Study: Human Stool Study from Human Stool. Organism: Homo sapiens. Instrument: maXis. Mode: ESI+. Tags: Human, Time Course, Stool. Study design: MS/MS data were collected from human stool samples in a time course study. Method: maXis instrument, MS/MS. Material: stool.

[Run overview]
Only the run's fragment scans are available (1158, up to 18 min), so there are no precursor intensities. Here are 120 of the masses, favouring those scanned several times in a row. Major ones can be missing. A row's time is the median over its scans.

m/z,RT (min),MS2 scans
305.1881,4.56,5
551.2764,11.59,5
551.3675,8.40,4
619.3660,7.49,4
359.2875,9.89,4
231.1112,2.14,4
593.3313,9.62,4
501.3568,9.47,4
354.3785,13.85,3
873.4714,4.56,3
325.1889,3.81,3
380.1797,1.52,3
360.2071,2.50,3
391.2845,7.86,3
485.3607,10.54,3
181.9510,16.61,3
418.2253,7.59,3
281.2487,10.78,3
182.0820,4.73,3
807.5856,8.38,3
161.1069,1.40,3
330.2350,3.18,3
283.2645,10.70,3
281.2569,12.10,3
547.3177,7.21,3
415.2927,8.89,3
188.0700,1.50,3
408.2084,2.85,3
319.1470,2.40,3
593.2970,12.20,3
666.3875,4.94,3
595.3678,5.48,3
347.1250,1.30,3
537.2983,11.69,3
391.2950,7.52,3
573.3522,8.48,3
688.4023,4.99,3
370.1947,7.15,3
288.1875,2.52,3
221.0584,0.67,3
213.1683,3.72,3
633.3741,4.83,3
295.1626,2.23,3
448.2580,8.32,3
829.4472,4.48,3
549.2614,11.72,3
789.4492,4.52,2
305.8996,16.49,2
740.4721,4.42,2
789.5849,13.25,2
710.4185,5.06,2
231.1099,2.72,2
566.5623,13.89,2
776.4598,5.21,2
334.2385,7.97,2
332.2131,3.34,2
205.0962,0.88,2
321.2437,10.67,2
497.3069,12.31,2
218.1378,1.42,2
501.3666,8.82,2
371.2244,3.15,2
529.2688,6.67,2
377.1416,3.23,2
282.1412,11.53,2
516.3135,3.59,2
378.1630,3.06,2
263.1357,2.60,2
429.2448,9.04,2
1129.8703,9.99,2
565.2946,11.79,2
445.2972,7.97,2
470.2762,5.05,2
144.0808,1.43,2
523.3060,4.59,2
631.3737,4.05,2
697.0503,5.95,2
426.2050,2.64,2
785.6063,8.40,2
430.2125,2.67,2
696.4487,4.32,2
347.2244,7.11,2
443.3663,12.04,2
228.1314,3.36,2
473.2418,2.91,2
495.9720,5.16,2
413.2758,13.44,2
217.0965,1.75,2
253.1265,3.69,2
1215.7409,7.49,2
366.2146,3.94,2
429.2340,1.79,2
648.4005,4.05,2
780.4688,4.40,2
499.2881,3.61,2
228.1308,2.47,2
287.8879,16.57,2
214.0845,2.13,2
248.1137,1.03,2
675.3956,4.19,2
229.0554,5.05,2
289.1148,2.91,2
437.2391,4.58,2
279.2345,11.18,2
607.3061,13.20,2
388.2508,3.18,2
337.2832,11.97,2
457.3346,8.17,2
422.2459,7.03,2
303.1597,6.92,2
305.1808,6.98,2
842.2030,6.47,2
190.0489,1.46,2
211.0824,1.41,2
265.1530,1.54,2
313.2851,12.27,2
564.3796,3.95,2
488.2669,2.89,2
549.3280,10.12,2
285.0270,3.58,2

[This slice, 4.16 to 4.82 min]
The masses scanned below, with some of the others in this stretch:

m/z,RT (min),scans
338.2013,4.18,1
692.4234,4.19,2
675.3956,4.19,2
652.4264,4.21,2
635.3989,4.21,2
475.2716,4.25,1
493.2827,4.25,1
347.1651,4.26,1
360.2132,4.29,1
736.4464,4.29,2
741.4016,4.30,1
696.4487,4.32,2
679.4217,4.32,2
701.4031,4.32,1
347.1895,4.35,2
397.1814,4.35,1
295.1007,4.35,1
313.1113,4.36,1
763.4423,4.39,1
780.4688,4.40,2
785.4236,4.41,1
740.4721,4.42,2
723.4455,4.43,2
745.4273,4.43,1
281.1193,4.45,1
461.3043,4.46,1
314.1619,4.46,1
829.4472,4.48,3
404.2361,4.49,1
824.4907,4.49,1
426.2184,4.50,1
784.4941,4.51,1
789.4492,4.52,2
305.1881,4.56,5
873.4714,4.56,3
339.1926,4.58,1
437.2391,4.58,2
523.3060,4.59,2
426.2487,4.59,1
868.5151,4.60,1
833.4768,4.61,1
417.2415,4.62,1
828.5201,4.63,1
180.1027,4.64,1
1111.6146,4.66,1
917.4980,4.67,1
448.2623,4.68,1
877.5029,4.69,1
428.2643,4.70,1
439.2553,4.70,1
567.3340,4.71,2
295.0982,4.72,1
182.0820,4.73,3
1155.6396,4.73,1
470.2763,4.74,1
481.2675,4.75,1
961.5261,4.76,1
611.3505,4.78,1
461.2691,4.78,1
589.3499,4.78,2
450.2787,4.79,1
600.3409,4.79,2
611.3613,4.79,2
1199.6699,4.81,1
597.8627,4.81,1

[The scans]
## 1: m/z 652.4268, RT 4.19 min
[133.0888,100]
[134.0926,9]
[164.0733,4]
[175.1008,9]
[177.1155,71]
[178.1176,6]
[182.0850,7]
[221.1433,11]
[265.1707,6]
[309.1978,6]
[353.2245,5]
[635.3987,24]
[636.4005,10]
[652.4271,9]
Neutral losses: NH3 to 635.3987. Formula: undetermined. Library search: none.

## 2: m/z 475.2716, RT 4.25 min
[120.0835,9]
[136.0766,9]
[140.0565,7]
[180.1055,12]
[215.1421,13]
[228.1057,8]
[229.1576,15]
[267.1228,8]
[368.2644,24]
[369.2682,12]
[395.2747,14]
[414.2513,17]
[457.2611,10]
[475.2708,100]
Neutral losses: H2O to 457.2611. Formula candidates: C23H40N4NaO3S+, score 0.20. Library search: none.

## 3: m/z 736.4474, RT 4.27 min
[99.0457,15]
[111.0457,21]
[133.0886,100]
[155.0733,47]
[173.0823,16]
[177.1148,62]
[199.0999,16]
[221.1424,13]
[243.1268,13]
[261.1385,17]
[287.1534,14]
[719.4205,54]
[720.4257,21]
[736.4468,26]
Neutral losses: NH3 to 719.4205. Fragments with one fitting formula: 111.0457 C6H7O2+, 99.0457 C5H7O2+. Formula candidates: C36H66NO14+, score 0.23. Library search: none.

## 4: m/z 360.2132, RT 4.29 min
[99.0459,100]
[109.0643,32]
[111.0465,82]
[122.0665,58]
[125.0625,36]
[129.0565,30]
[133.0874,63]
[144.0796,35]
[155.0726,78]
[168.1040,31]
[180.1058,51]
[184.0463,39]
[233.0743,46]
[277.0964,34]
Fragments with one fitting formula: 99.0459 C5H7O2+. Formula: undetermined. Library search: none.

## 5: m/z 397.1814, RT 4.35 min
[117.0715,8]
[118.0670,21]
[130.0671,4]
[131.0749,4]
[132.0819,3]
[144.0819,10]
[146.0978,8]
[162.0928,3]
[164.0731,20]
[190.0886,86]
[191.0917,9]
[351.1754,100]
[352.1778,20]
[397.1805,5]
Neutral losses: CH2O2 to 351.1754. Formula candidates: C19H29N2O5S+, score 0.12. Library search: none.

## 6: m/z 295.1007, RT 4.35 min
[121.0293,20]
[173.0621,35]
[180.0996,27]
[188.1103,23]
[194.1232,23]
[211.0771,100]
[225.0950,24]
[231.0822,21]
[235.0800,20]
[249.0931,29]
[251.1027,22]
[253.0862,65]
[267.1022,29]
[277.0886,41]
Neutral losses: H2O to 277.0886, CH2O2 to 249.0931, C2H4O2 to 235.0800. Formula: undetermined. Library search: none.

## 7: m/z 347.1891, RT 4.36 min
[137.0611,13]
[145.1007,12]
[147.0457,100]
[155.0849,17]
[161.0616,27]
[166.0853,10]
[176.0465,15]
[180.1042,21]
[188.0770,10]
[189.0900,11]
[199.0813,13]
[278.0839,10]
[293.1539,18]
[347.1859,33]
Tentative composition C20H27O5+. A better scan would help confirm this.
Peaks:
  347.1859 C20H27O5+ precursor
  293.1539 C20H21O2+ loss of 3 H2O
  189.0900 C12H13O2+
  161.0616 C10H9O2+
  155.0849 C12H11+
  147.0457 C9H7O2+
  145.1007 C11H13+
  137.0611 C8H9O2+

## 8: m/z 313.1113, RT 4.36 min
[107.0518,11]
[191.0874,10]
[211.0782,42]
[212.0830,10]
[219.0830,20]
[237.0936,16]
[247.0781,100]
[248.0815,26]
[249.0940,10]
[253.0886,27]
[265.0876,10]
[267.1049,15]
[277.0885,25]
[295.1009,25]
Neutral losses: H2O to 295.1009, 2 H2O to 277.0885, CH2O2 to 267.1049, C2H4O2 to 253.0886. Formula candidates: C15H21O5S+, score 0.19. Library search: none.

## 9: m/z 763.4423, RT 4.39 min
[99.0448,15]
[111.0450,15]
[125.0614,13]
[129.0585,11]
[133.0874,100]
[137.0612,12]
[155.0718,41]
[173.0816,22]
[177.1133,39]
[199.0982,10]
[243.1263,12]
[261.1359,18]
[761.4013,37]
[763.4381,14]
Fragments with one fitting formula: 125.0614 C7H9O2+. Formula: undetermined. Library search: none.

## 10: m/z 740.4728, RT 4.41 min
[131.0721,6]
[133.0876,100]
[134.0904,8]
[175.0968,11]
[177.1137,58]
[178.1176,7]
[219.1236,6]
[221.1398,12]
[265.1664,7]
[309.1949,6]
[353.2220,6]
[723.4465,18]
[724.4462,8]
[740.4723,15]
Likely HO-PEG16-OH, OCCOCCOCCOCCOCCOCCOCCOCCOCCOCCOCCOCCOCCOCCOCCOCCO or a close isomer (C32H66O17, [M+NH4]+).
Ranked candidates for C32H66O17 [M+NH4]+:
  HO-PEG16-OH, OCCOCCOCCOCCOCCOCCOCCOCCOCCOCCOCCOCCOCCOCCOCCOCCO (40%)
  other (60%)
Peaks:
  740.4723 C32H70NO17+ precursor
  265.1664 C12H25O6+
  221.1398 C10H21O5+
  219.1236 C10H19O5+
  177.1137 C8H17O4+
  175.0968 C8H15O4+
  133.0876 C6H13O3+
  131.0721 C6H11O3+

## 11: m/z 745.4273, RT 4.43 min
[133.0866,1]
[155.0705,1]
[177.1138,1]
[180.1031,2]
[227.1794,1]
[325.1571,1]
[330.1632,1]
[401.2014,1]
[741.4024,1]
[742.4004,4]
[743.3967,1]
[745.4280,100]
Elutes with scan 10, and together they fit one molecule, C32H66O17, as [M+NH4]+ there and [M+Na]+ here. The ion is then C32H66NaO17+.

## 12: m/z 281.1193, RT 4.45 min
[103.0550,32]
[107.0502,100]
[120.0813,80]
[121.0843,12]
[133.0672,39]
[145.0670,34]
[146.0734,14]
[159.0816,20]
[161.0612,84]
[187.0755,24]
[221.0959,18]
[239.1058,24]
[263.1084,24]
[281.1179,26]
Neutral losses: H2O to 263.1084. Formula: undetermined. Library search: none.

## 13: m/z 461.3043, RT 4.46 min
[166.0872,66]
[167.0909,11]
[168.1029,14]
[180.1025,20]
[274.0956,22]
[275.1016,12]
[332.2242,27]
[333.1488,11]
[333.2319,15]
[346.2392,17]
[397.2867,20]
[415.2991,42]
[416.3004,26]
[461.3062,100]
Neutral losses: CH2O2 to 415.2991, CH2O2 + H2O to 397.2867. Formula candidates: C26H41N2O5+, score 0.21. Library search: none.

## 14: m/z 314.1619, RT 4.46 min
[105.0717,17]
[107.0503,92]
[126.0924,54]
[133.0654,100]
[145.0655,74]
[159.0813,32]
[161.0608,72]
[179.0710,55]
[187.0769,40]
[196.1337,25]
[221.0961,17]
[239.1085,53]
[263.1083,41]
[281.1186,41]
Formula: undetermined. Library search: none.

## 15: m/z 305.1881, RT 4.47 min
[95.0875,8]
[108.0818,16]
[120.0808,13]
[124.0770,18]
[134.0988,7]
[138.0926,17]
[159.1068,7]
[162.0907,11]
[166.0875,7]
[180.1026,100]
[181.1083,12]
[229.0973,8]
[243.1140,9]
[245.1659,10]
Tentative composition C17H25N2O3+. A better scan would help confirm this.
Peaks:
  245.1659 C15H21N2O+ loss of C2H4O2
  243.1140 C14H15N2O2+
  180.1026 C10H14NO2+
  166.0875 C9H12NO2+
  162.0907 C10H12NO+
  138.0926 C8H12NO+
  124.0770 C7H10NO+
  120.0808 C8H10N+
  108.0818 C7H10N+

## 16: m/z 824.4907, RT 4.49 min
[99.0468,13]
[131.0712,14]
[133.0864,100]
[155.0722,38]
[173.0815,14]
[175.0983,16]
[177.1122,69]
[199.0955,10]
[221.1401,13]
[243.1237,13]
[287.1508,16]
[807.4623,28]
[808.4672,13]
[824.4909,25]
Tentative composition C36H74NO19+.
Peaks:
  824.4909 C36H74NO19+ precursor
  807.4623 C36H71O19+ loss of NH3
  287.1508 C14H23O6+
  243.1237 C12H19O5+
  221.1401 C10H21O5+
  199.0955 C10H15O4+
  177.1122 C8H17O4+
  175.0983 C8H15O4+
  173.0815 C8H13O4+
  133.0864 C6H13O3+
  131.0712 C6H11O3+

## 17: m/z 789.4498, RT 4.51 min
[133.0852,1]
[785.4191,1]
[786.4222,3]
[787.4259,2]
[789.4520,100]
Tentative composition C34H70NaO18+. Another ion of the same compound would help confirm this.

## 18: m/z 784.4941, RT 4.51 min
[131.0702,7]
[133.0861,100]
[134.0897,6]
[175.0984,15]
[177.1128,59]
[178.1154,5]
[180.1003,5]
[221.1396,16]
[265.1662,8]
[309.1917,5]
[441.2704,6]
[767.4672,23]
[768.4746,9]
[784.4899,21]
Likely HO-PEG17-OH, OCCOCCOCCOCCOCCOCCOCCOCCOCCOCCOCCOCCOCCOCCOCCOCCOCCO or a close isomer (C34H70O18, [M+NH4]+). Class: Organooxygen compounds.
Ranked candidates for C34H70O18 [M+NH4]+:
  HO-PEG17-OH, OCCOCCOCCOCCOCCOCCOCCOCCOCCOCCOCCOCCOCCOCCOCCOCCOCCO (35%)
  other (65%)
Peaks:
  784.4899 C34H74NO18+ precursor
  767.4672 C34H71O18+ loss of NH3
  309.1917 C14H29O7+
  265.1662 C12H25O6+
  221.1396 C10H21O5+
  180.1003 C10H14NO2+
  177.1128 C8H17O4+
  175.0984 C8H15O4+
  133.0861 C6H13O3+
  131.0702 C6H11O3+

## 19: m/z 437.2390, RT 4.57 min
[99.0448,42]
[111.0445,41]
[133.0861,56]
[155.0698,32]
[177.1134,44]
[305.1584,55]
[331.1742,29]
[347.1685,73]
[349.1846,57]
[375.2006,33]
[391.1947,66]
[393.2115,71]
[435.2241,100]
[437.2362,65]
Tentative composition C18H38NaO10+. A better scan would help confirm this.
Peaks:
  437.2362 C18H38NaO10+ precursor
  391.1947 C16H32NaO9+ loss of C2H6O
  305.1584 C12H26NaO7+
  177.1134 C8H17O4+
  133.0861 C6H13O3+
  111.0445 C6H7O2+
  99.0448 C5H7O2+

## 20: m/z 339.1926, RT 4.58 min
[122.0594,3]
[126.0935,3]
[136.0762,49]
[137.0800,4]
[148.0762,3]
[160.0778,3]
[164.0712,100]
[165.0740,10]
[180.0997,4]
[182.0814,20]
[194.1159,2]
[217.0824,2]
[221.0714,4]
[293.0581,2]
Tentative composition C17H27N2O5+. Another ion of the same compound would help confirm this.
Peaks:
  182.0814 C9H12NO3+
  164.0712 C9H10NO2+
  136.0762 C8H10NO+

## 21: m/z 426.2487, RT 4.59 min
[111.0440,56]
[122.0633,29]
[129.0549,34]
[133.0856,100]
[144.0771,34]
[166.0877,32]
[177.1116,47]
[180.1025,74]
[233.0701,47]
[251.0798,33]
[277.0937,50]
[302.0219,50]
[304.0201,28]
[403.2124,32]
Formula candidates: C22H36NO7+, score 0.24. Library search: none.

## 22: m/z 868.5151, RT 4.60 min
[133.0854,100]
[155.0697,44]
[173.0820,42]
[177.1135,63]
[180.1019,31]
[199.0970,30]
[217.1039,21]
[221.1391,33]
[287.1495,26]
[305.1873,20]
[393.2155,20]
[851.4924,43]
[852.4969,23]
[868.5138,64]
Neutral losses: NH3 to 851.4924. Formula: undetermined. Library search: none.

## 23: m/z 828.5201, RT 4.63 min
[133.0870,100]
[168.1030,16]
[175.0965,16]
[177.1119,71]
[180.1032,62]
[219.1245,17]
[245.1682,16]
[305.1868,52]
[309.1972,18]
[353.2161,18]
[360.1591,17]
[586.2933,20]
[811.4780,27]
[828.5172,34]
Tentative composition C36H78NO19+.
Peaks:
  828.5172 C36H78NO19+ precursor
  360.1591 C23H22NO3+
  353.2161 C16H33O8+
  305.1868 C22H25O+
  219.1245 C10H19O5+
  180.1032 C10H14NO2+
  177.1119 C8H17O4+
  175.0965 C8H15O4+
  168.1030 C9H14NO2+
  133.0870 C6H13O3+

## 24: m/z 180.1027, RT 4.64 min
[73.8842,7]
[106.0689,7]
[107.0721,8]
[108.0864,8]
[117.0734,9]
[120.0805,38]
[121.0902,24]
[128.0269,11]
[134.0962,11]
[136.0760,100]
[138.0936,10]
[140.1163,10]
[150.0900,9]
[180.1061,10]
Ion C10H14NO2+, likely [M+H]+ of C10H13NO2; structure open.
Peaks:
  150.0900 C9H12NO+ loss of CH2O
  136.0760 C8H10NO+ loss of C2H4O
  134.0962 C9H12N+ loss of CH2O2
  120.0805 C8H10N+ loss of C2H4O2

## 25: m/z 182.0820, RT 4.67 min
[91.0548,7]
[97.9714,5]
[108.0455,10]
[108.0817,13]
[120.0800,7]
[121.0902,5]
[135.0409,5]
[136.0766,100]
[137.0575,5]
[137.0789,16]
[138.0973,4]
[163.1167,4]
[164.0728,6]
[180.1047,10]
Ion C9H12NO3+, likely [M+H]+ of C9H11NO3; structure open.
Peaks:
  136.0766 C8H10NO+ loss of CH2O2
  120.0800 C8H10N+ loss of CH2O3
  108.0817 C7H10N+ loss of C2H2O3
  108.0455 C6H6NO+ loss of C3H6O2
  91.0548 C7H7+ loss of C2H5NO3

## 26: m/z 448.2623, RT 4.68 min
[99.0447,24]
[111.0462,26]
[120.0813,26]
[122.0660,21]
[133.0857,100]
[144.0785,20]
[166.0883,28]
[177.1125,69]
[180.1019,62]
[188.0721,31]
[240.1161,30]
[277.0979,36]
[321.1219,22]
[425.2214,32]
Formula candidates: C25H39NO4P+, score 0.36. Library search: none.

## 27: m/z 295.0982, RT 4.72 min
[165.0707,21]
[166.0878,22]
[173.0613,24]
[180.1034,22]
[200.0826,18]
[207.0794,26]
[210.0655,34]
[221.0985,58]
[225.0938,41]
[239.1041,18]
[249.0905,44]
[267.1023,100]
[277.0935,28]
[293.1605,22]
Tentative composition C18H15O4+.
Peaks:
  267.1023 C17H15O3+ loss of CO
  249.0905 C17H13O2+ loss of CH2O2
  239.1041 C16H15O2+ loss of C2O2
  221.0985 C16H13O+ loss of C2H2O3
  207.0794 C15H11O+ loss of C3H4O3
  173.0613 C11H9O2+
  165.0707 C13H9+

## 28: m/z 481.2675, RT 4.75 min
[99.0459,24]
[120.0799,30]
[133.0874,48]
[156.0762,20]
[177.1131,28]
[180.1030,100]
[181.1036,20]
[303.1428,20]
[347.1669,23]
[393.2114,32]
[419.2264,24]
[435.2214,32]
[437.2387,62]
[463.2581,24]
Neutral losses: H2O to 463.2581. Fragments with one fitting formula: 99.0459 C5H7O2+. Formula: undetermined. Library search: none.

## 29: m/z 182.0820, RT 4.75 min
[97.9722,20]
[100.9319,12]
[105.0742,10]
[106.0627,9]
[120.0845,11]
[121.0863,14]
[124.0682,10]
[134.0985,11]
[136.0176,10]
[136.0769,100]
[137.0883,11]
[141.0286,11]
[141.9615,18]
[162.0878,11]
The ion is C9H12NO3+. Much of the strong signal is not assigned to this ion.

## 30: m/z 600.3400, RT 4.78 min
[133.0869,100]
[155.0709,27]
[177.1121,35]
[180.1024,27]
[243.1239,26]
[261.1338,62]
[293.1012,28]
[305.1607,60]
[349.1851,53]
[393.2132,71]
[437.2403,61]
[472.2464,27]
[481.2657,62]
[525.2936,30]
Formula candidates: C30H50NO11+, score 0.15. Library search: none.

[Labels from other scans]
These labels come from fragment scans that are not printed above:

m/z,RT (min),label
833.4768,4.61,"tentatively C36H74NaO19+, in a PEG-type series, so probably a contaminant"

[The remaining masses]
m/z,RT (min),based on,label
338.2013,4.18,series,"likely a PEG-type polymer or detergent, one of a series 44.026 Da apart in neutral mass"
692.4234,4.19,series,"likely a PEG-type polymer or detergent, one of a series 44.026 Da apart in neutral mass"
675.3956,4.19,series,"likely a PEG-type polymer or detergent, one of a series 44.026 Da apart in neutral mass"
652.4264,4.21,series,"likely a PEG-type polymer or detergent, one of a series 44.026 Da apart in neutral mass"
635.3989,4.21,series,"likely a PEG-type polymer or detergent, one of a series 44.026 Da apart in neutral mass"
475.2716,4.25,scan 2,no label
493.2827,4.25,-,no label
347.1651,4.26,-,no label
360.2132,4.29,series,"likely a PEG-type polymer or detergent, one of a series 44.026 Da apart in neutral mass"
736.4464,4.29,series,"likely a PEG-type polymer or detergent, one of a series 44.026 Da apart in neutral mass"
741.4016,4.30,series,"likely a PEG-type polymer or detergent, one of a series 44.026 Da apart in neutral mass"
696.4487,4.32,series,"likely a PEG-type polymer or detergent, one of a series 44.026 Da apart in neutral mass"
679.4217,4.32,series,"likely a PEG-type polymer or detergent, one of a series 44.026 Da apart in neutral mass"
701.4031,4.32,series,"likely a PEG-type polymer or detergent, one of a series 44.026 Da apart in neutral mass"
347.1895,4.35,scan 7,tentatively C20H27O5+
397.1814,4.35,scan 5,no label
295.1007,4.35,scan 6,no label
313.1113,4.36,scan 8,no label
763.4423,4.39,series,"likely a PEG-type polymer or detergent, one of a series 44.026 Da apart in neutral mass"
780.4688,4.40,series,"likely a PEG-type polymer or detergent, one of a series 44.026 Da apart in neutral mass"
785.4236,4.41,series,"likely a PEG-type polymer or detergent, one of a series 44.026 Da apart in neutral mass"
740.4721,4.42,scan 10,"likely HO-PEG16-OH or an isomer, C32H66O17 [M+NH4]+, usually a lab contaminant"
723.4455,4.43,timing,"probably [M+H]+ of the molecule that gives 740.4721 (likely HO-PEG16-OH or an isomer), usually a lab contaminant"
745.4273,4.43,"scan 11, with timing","probably [M+Na]+ of the molecule that gives 740.4721 (likely HO-PEG16-OH or an isomer), usually a lab contaminant"
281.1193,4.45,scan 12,no label
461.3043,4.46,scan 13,no label
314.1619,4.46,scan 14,no label
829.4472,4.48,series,"likely a PEG-type polymer or detergent, one of a series 44.026 Da apart in neutral mass"
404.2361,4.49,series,"likely a PEG-type polymer or detergent, one of a series 44.026 Da apart in neutral mass"
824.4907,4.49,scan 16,"tentatively C36H74NO19+, in a PEG-type series, so probably a contaminant"
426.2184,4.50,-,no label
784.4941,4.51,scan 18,"likely HO-PEG17-OH or an isomer, C34H70O18 [M+NH4]+, usually a lab contaminant"
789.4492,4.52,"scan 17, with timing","probably [M+Na]+ of the molecule that gives 784.4941 (likely HO-PEG17-OH or an isomer), usually a lab contaminant"
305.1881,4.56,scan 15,tentatively C17H25N2O3+
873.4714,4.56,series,"likely a PEG-type polymer or detergent, one of a series 44.026 Da apart in neutral mass"
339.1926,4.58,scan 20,tentatively C17H27N2O5+
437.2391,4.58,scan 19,"tentatively C18H38NaO10+, in a PEG-type series, so probably a contaminant"
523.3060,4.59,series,"likely a PEG-type polymer or detergent, one of a series 44.026 Da apart in neutral mass"
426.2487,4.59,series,"likely a PEG-type polymer or detergent, one of a series 44.026 Da apart in neutral mass"
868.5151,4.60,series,"likely a PEG-type polymer or detergent, one of a series 44.026 Da apart in neutral mass"
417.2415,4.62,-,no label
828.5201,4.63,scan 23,"tentatively C36H78NO19+, in a PEG-type series, so probably a contaminant"
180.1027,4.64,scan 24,probably C10H13NO2 [M+H]+
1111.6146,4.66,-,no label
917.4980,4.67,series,"likely a PEG-type polymer or detergent, one of a series 44.026 Da apart in neutral mass"
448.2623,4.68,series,"likely a PEG-type polymer or detergent, one of a series 44.026 Da apart in neutral mass"
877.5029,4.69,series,"likely a PEG-type polymer or detergent, one of a series 44.026 Da apart in neutral mass"
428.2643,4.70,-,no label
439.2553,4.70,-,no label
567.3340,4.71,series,"likely a PEG-type polymer or detergent, one of a series 44.026 Da apart in neutral mass"
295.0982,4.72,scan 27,tentatively C18H15O4+
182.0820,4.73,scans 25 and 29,probably C9H11NO3 [M+H]+
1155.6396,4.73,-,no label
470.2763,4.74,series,"likely a PEG-type polymer or detergent, one of a series 44.026 Da apart in neutral mass"
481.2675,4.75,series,"likely a PEG-type polymer or detergent, one of a series 44.026 Da apart in neutral mass"
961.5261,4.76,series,"likely a PEG-type polymer or detergent, one of a series 44.026 Da apart in neutral mass"
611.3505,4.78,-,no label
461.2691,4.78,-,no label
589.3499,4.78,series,"likely a PEG-type polymer or detergent, one of a series 44.026 Da apart in neutral mass"
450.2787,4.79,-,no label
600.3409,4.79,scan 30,no label
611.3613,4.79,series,"likely a PEG-type polymer or detergent, one of a series 44.026 Da apart in neutral mass"
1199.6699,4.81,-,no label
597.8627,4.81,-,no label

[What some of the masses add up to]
- At 4.42 min, 3 masses probably come from one molecule, likely HO-PEG16-OH or an isomer (C32H66O17), usually a lab contaminant: 740.4721 [M+NH4]+, 723.4455 [M+H]+ and 745.4273 [M+Na]+.
- At 4.51 min, 2 masses probably come from one molecule, likely HO-PEG17-OH or an isomer (C34H70O18), usually a lab contaminant: 784.4941 [M+NH4]+ and 789.4492 [M+Na]+.